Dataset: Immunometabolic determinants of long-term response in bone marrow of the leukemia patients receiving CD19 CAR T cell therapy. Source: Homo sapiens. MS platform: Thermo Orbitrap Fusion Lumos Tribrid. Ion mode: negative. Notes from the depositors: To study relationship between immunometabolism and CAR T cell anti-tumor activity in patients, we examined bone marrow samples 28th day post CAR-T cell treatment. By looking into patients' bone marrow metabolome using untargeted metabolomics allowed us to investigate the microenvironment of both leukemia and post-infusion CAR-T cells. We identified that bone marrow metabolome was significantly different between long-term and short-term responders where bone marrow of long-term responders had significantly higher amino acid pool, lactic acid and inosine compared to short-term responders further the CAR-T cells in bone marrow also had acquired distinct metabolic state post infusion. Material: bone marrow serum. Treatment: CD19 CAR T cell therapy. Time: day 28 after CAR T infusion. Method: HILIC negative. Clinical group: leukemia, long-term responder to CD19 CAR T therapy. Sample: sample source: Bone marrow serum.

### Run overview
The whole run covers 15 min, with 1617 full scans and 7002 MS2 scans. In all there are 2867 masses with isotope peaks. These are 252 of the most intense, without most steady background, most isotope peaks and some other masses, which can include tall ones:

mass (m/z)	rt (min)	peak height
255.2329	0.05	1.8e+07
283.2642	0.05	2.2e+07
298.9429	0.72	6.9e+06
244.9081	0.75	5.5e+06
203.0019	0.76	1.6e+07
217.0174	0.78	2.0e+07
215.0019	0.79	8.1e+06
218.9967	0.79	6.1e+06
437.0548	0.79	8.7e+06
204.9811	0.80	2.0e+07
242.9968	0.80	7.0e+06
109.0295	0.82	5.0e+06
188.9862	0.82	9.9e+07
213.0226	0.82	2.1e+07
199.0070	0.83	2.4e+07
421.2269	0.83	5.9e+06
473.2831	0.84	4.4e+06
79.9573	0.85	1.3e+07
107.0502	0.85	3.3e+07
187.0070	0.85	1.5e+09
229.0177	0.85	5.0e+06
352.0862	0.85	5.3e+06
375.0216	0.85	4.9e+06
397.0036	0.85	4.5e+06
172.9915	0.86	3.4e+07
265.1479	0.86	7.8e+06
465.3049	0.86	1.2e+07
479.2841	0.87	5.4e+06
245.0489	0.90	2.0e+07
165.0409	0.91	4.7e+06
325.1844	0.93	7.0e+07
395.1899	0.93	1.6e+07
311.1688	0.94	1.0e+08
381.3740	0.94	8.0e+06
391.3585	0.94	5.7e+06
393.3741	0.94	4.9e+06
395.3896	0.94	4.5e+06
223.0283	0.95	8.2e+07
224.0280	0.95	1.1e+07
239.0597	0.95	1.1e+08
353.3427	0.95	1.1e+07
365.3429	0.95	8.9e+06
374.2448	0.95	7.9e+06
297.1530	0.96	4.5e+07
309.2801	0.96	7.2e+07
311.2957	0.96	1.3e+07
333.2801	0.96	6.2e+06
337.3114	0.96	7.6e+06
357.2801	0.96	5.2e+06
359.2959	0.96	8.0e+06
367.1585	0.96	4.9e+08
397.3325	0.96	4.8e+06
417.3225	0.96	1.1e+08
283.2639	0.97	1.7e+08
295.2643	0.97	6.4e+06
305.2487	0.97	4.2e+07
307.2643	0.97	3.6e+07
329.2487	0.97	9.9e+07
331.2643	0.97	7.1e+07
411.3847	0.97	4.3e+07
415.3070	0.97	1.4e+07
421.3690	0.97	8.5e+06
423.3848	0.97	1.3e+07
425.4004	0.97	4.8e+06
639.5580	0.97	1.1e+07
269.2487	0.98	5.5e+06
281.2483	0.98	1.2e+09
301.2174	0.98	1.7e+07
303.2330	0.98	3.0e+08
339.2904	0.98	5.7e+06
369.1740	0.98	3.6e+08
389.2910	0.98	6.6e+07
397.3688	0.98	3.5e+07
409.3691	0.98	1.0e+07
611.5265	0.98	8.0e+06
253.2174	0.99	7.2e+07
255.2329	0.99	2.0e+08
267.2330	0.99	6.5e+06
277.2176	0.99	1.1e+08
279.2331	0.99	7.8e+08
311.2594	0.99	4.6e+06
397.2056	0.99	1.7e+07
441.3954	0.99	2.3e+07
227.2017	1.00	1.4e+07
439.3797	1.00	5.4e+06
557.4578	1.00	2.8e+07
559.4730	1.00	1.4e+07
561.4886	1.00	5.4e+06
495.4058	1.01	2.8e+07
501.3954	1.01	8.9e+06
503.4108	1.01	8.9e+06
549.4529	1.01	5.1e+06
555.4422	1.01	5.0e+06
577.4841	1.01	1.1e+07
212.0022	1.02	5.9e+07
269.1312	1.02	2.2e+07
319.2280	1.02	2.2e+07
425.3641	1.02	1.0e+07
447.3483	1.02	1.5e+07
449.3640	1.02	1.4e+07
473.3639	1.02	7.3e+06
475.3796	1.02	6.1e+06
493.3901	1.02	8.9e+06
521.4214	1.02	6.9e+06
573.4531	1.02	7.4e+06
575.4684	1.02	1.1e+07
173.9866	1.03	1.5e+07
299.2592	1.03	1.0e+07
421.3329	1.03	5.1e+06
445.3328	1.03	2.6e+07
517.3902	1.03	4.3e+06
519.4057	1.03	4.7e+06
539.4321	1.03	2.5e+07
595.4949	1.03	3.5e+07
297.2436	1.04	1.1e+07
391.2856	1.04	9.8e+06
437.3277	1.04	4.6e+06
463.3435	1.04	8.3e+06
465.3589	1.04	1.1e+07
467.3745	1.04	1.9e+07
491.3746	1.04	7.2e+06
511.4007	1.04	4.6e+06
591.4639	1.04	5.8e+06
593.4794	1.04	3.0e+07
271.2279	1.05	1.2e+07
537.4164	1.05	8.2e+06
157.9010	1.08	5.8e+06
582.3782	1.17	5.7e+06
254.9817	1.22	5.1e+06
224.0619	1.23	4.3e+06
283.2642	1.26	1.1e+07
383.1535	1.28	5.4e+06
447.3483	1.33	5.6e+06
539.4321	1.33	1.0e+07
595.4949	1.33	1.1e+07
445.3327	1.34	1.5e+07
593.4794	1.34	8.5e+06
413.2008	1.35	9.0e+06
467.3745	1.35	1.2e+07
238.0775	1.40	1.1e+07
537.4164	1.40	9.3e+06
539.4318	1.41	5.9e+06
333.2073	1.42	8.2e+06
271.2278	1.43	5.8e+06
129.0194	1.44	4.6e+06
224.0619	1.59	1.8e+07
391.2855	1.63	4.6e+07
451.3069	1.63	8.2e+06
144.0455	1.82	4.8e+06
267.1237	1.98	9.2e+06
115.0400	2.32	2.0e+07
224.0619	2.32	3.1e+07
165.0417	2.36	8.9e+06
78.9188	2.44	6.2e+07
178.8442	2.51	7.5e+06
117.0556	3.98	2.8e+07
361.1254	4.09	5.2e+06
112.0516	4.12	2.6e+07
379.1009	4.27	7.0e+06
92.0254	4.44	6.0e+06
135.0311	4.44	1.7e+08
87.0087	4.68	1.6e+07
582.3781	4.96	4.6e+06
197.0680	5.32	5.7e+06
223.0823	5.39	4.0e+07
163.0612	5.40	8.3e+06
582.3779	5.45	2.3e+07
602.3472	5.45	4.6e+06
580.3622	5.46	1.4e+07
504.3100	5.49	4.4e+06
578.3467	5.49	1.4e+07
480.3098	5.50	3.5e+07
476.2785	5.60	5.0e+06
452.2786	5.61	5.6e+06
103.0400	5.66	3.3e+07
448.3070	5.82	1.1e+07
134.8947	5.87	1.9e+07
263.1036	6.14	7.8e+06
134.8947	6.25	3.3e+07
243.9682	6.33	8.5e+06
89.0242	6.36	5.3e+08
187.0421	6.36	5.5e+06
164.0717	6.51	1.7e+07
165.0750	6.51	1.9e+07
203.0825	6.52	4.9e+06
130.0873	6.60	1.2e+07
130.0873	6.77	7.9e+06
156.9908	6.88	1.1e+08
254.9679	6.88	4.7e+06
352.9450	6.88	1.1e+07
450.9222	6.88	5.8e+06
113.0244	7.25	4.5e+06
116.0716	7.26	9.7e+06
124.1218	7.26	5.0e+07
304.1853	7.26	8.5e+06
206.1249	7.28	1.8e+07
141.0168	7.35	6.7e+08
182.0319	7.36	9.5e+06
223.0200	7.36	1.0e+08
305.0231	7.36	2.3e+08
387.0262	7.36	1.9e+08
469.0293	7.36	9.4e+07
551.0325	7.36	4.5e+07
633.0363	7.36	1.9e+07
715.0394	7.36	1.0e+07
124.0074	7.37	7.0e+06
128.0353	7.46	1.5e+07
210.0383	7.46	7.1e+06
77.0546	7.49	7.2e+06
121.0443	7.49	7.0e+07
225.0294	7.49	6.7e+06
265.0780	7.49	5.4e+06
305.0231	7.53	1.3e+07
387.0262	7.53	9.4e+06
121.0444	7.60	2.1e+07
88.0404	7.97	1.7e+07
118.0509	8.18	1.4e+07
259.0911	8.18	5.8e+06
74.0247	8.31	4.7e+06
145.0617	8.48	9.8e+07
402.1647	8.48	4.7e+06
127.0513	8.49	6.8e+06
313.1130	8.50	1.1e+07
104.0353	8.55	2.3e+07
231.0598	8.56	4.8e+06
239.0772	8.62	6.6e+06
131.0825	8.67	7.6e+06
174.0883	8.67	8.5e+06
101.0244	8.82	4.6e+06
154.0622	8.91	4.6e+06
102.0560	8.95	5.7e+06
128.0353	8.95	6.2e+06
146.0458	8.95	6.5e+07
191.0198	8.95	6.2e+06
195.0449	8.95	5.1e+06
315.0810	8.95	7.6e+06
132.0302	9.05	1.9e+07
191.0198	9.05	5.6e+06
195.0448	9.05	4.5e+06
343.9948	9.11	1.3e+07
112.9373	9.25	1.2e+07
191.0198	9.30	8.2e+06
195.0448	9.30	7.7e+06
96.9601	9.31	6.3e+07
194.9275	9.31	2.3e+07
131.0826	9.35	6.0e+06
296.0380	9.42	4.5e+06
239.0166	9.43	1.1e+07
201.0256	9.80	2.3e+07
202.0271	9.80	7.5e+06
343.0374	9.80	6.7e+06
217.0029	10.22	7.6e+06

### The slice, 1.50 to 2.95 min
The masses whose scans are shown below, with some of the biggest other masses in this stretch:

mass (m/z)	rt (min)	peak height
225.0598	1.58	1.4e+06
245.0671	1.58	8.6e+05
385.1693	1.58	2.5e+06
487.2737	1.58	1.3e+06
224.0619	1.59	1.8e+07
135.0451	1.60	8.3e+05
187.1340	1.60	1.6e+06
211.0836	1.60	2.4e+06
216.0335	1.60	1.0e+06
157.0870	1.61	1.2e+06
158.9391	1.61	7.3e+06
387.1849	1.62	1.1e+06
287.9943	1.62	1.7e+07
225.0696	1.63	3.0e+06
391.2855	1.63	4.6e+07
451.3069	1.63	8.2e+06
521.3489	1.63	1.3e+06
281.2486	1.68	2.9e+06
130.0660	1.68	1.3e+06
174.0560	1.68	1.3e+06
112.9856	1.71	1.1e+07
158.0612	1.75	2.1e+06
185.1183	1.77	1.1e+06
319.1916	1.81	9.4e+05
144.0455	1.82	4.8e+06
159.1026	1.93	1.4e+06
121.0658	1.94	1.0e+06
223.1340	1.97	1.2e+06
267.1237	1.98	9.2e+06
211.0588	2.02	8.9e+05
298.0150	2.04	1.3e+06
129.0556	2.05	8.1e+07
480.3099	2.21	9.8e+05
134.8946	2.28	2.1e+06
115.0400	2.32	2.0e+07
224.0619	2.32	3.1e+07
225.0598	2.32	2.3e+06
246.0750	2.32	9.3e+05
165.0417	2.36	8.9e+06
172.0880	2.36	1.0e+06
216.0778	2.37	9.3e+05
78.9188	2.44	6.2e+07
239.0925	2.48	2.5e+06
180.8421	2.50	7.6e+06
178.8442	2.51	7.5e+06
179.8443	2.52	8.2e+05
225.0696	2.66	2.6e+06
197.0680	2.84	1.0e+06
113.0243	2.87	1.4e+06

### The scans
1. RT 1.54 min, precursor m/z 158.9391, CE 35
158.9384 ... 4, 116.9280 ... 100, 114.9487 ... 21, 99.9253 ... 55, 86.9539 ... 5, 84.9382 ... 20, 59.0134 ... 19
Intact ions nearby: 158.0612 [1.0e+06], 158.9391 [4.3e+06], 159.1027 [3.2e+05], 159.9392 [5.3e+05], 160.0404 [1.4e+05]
Likely inorganic or metal-containing ion.

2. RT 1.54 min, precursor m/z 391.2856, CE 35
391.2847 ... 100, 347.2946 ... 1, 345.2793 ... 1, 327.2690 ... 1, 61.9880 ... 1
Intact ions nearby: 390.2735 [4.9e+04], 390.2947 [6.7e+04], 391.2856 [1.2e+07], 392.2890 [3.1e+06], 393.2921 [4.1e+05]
Ion formula C24H39O4-; adduct and structure open.

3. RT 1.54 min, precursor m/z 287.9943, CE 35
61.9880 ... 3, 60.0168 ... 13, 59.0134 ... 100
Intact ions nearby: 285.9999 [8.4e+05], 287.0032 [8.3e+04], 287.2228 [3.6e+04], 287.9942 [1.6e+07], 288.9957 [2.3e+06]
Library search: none. Tentative formulas, best first: C8H8N3O5P2-, score 0.38. Small ions: 59.0134 C2H3O2-.

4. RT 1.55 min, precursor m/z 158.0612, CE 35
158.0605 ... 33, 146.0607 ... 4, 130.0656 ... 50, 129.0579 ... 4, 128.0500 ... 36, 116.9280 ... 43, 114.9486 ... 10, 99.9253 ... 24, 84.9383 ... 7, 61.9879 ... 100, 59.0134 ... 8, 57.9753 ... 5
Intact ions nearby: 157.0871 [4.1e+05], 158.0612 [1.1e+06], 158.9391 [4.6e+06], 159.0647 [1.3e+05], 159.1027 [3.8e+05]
Ion formula C10H8NO-; adduct and structure open. Some main peaks are unassigned, so the spectrum may be mixed.

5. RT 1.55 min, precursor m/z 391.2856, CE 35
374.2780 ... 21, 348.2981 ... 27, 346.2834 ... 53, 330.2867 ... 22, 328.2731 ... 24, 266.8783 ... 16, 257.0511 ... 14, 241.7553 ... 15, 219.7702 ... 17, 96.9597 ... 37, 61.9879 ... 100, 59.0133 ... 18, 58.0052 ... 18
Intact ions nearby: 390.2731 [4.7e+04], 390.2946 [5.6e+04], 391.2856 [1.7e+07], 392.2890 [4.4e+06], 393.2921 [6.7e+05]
Best ion formula, uncertain: C24H39O4-. Some main peaks are unassigned, so the spectrum may be mixed.

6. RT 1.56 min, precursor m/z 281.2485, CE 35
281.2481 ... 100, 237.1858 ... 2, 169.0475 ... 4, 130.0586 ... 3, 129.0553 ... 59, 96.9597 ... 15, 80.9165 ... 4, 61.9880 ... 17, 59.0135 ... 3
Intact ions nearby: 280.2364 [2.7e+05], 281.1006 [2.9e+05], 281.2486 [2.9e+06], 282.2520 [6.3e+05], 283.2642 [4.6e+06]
Best ion formula, uncertain: C18H33O2-. This scan alone may not settle the call.

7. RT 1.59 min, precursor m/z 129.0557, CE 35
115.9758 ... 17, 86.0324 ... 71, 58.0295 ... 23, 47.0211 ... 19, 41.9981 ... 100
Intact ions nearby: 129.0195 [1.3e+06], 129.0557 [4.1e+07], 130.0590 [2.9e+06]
Best ion formula, uncertain: C6H9O3-. May be an in-source fragment. Some main peaks are unassigned, so the spectrum may be mixed.

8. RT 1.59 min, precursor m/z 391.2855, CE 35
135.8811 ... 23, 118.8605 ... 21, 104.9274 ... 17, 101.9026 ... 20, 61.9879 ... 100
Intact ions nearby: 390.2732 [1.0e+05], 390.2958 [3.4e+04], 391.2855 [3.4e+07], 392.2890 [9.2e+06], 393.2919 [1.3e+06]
Best ion formula, uncertain: C24H39O4-. Some main peaks are unassigned, so the spectrum may be mixed.

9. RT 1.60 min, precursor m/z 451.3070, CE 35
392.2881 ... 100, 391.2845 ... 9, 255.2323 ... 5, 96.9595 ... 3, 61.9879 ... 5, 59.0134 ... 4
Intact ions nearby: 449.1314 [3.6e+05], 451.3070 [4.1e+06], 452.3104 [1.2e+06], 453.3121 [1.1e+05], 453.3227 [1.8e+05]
Best ion formula, uncertain: C26H43O6-. Some main peaks are unassigned, so the spectrum may be mixed.

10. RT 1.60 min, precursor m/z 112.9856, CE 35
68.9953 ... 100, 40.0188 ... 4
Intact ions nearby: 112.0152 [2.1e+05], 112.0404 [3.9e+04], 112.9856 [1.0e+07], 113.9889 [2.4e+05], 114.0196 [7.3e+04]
Tentatively Trifluoroacetic acid, O=C(O)C(F)(F)F or a related isomer (C2HF3O2, [M-H]-). Class: Carboxylic acids and derivatives.
Peaks: 68.9953 CF3- (loss of CO2)
Structure candidates for C2HF3O2 [M-H]-, most likely first: Trifluoroacetic acid, O=C(O)C(F)(F)F: 0.49 | not listed: 0.51

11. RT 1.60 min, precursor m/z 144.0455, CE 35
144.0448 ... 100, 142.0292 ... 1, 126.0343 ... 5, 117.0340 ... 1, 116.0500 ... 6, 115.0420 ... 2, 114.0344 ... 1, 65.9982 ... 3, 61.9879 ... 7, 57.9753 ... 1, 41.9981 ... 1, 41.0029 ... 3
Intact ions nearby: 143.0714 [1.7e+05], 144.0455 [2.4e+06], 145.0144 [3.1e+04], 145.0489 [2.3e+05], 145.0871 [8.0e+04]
Ion formula C9H6NO-; adduct and structure open.
Peaks: 41.0029 C2HO- | 41.9981 CNO- | 65.9982 C3NO- (loss of C6H6) | 115.0420 C8H5N-• | 116.0500 C8H6N- (loss of CO) | 117.0340 C8H5O- (loss of HCN) | 144.0448 C9H6NO- (precursor)

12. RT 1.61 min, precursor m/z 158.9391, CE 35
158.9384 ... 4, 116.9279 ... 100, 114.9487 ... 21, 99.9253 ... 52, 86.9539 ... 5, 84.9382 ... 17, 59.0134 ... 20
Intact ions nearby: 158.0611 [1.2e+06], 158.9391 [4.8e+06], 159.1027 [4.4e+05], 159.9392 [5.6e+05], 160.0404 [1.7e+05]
Likely inorganic or metal-containing ion.

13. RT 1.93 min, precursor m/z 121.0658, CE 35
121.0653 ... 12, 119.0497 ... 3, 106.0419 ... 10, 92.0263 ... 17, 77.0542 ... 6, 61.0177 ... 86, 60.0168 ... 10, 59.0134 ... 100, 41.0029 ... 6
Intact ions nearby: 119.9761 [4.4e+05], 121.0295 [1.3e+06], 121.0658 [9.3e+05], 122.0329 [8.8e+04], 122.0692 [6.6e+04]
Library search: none. Formula: undetermined. Small ions: 41.0029 C2HO-. The spectrum may be mixed.

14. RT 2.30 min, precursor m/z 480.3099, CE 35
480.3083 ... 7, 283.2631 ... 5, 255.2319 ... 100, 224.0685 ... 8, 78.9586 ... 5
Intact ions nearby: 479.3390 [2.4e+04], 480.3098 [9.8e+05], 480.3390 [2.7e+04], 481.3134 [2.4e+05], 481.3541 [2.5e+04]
Ion C23H47NO7P-, likely [M-H]- of C23H48NO7P; structure open. Class: Glycerophospholipids.
Peaks: 78.9586 O3P- | 224.0685 C7H15NO5P- | 255.2319 C16H31O2- | 283.2631 C18H35O2- | 480.3083 C23H47NO7P- (precursor)

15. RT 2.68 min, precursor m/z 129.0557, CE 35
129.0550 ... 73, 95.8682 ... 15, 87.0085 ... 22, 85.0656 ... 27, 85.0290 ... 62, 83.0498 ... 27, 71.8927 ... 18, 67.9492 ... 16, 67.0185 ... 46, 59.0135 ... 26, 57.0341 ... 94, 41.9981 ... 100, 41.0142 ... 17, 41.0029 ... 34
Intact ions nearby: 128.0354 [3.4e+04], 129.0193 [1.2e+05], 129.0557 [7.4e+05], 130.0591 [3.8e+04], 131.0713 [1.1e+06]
Ion formula C6H9O3-; adduct and structure open.
Peaks: 41.0029 C2HO- (loss of C4H8O2) | 57.0341 C3H5O- (loss of C3H4O2) | 59.0135 C2H3O2- (loss of C4H6O) | 67.0185 C4H3O- (loss of C2H6O2) | 83.0498 C5H7O- (loss of CH2O2) | 85.0290 C4H5O2- (loss of C2H4O) | 85.0656 C5H9O- (loss of CO2) | 87.0085 C3H3O3- (loss of C3H6) | 129.0550 C6H9O3- (precursor)

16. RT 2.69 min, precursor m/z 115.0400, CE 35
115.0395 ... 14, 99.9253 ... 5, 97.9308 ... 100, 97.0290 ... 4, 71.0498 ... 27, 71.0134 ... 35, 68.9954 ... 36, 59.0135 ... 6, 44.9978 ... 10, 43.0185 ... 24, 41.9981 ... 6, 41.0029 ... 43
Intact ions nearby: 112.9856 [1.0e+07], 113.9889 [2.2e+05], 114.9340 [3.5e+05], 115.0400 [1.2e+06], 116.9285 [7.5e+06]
Ion formula C5H7O3-; adduct and structure open.
Peaks: 41.0029 C2HO- (loss of C3H6O2) | 43.0185 C2H3O- (loss of C3H4O2) | 44.9978 CHO2- (loss of C4H6O) | 59.0135 C2H3O2- (loss of C3H4O) | 71.0134 C3H3O2- (loss of C2H4O) | 71.0498 C4H7O- (loss of CO2) | 115.0395 C5H7O3- (precursor)

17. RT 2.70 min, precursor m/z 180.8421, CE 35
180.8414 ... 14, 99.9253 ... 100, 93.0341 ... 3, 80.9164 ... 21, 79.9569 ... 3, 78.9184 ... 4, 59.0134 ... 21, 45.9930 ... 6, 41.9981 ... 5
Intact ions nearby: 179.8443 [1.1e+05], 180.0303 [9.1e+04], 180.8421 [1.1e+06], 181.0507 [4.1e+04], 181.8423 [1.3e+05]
Likely inorganic or metal-containing ion.

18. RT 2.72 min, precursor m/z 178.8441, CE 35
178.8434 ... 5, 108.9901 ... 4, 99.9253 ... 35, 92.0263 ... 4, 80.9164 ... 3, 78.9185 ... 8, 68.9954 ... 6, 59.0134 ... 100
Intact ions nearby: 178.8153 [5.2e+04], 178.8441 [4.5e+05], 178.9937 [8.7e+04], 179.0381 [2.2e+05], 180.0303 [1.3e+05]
Likely inorganic or metal-containing ion. The spectrum may be mixed.

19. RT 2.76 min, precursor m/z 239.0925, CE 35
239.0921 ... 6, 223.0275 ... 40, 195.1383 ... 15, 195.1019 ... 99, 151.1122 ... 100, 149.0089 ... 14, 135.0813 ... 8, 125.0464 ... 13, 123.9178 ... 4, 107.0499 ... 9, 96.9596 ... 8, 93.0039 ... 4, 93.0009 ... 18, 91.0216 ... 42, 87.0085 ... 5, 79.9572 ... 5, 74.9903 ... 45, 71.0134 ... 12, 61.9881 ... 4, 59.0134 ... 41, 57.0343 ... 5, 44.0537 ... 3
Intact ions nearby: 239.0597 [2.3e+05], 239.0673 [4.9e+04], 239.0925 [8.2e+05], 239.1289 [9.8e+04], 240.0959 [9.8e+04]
Ion C12H15O5-, likely [M-H]- of C12H16O5; structure open.
Peaks: 57.0343 C3H5O- | 59.0134 C2H3O2- | 71.0134 C3H3O2- | 87.0085 C3H3O3- | 107.0499 C7H7O- | 135.0813 C9H11O- | 151.1122 C10H15O- (loss of C2O4) | 195.1019 C11H15O3- (loss of CO2) | 239.0921 C12H15O5- (precursor)

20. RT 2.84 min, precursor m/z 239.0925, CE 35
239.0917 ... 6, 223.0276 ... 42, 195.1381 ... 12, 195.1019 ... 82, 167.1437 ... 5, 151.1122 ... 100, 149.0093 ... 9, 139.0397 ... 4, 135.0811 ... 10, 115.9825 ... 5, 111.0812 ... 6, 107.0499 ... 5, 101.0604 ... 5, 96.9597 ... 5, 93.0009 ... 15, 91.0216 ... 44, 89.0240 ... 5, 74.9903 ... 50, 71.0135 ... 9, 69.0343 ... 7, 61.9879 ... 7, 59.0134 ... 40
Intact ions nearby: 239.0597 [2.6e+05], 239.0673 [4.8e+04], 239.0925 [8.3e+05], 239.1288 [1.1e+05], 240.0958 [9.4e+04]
Ion C12H15O5-, likely [M-H]- of C12H16O5; structure open.
Peaks: 59.0134 C2H3O2- | 69.0343 C4H5O- | 71.0135 C3H3O2- | 89.0240 C3H5O3- | 101.0604 C5H9O2- | 107.0499 C7H7O- | 111.0812 C7H11O- | 135.0811 C9H11O- | 139.0397 C7H7O3- | 151.1122 C10H15O- (loss of C2O4) | 195.1019 C11H15O3- (loss of CO2) | 239.0917 C12H15O5- (precursor)

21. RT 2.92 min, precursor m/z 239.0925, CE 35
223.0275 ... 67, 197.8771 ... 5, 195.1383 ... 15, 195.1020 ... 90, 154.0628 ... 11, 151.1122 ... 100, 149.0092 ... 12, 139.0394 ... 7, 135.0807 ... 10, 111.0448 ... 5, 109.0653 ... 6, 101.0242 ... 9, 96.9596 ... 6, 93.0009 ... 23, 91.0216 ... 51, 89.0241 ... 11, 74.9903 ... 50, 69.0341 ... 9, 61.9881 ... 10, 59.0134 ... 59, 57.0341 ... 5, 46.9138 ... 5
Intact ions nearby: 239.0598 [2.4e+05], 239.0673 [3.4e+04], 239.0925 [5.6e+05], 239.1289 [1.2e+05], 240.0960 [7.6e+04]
Ion formula C12H15O5-; adduct and structure open.
Peaks: 57.0341 C3H5O- | 59.0134 C2H3O2- | 69.0341 C4H5O- | 89.0241 C3H5O3- | 101.0242 C4H5O3- | 109.0653 C7H9O- | 111.0448 C6H7O2- | 135.0807 C9H11O- | 139.0394 C7H7O3- | 151.1122 C10H15O- (loss of C2O4) | 154.0628 C8H10O3-• | 195.1020 C11H15O3- (loss of CO2)

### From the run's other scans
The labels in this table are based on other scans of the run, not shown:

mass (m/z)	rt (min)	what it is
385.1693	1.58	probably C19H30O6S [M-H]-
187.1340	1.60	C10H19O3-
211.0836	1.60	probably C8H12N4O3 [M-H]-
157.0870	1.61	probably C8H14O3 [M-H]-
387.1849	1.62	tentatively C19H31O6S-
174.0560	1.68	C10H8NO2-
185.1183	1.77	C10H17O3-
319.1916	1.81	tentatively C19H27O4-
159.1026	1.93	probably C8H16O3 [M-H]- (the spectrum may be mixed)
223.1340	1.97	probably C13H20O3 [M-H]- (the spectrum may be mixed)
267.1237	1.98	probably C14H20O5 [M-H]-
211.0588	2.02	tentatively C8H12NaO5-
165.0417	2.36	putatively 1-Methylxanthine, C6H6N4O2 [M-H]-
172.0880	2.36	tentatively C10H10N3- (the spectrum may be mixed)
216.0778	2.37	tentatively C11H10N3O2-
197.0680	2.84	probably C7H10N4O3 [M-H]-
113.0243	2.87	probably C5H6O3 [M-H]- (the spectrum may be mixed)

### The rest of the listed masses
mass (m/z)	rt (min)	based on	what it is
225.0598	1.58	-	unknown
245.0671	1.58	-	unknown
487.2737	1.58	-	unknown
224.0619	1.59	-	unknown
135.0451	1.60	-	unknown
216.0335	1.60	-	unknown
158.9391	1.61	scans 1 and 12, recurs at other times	probably an inorganic or metal-containing ion (perhaps background, or a peak's tail)
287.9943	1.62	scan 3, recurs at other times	unknown (perhaps background, or a peak's tail)
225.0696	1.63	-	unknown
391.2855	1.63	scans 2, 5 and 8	probably C24H39O4-
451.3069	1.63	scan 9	tentatively C26H43O6- (the spectrum may be mixed)
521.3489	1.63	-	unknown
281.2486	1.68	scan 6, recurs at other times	tentatively C18H33O2- (perhaps background, or a peak's tail)
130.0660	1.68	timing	probably an in-source fragment of the molecule that gives 158.0612 (C10H8NO-)
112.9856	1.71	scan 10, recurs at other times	tentatively Trifluoroacetic acid or an isomer, C2HF3O2 [M-H]-, usually a lab contaminant (perhaps background, or a peak's tail)
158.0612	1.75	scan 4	probably C10H8NO- (the spectrum may be mixed)
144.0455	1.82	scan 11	C9H6NO-
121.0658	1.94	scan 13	unknown
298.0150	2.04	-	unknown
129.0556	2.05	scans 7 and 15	tentatively C6H9O3- (the spectrum may be mixed)
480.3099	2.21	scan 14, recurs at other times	probably C23H48NO7P [M-H]- (perhaps background, or a peak's tail)
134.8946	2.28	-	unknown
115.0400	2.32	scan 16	C5H7O3-
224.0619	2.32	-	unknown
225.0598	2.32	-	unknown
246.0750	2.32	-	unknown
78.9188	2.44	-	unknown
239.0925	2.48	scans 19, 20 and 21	probably C12H16O5 [M-H]-
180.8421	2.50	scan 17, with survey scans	probably an isotope peak of 178.8442
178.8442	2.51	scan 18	probably an inorganic or metal-containing ion
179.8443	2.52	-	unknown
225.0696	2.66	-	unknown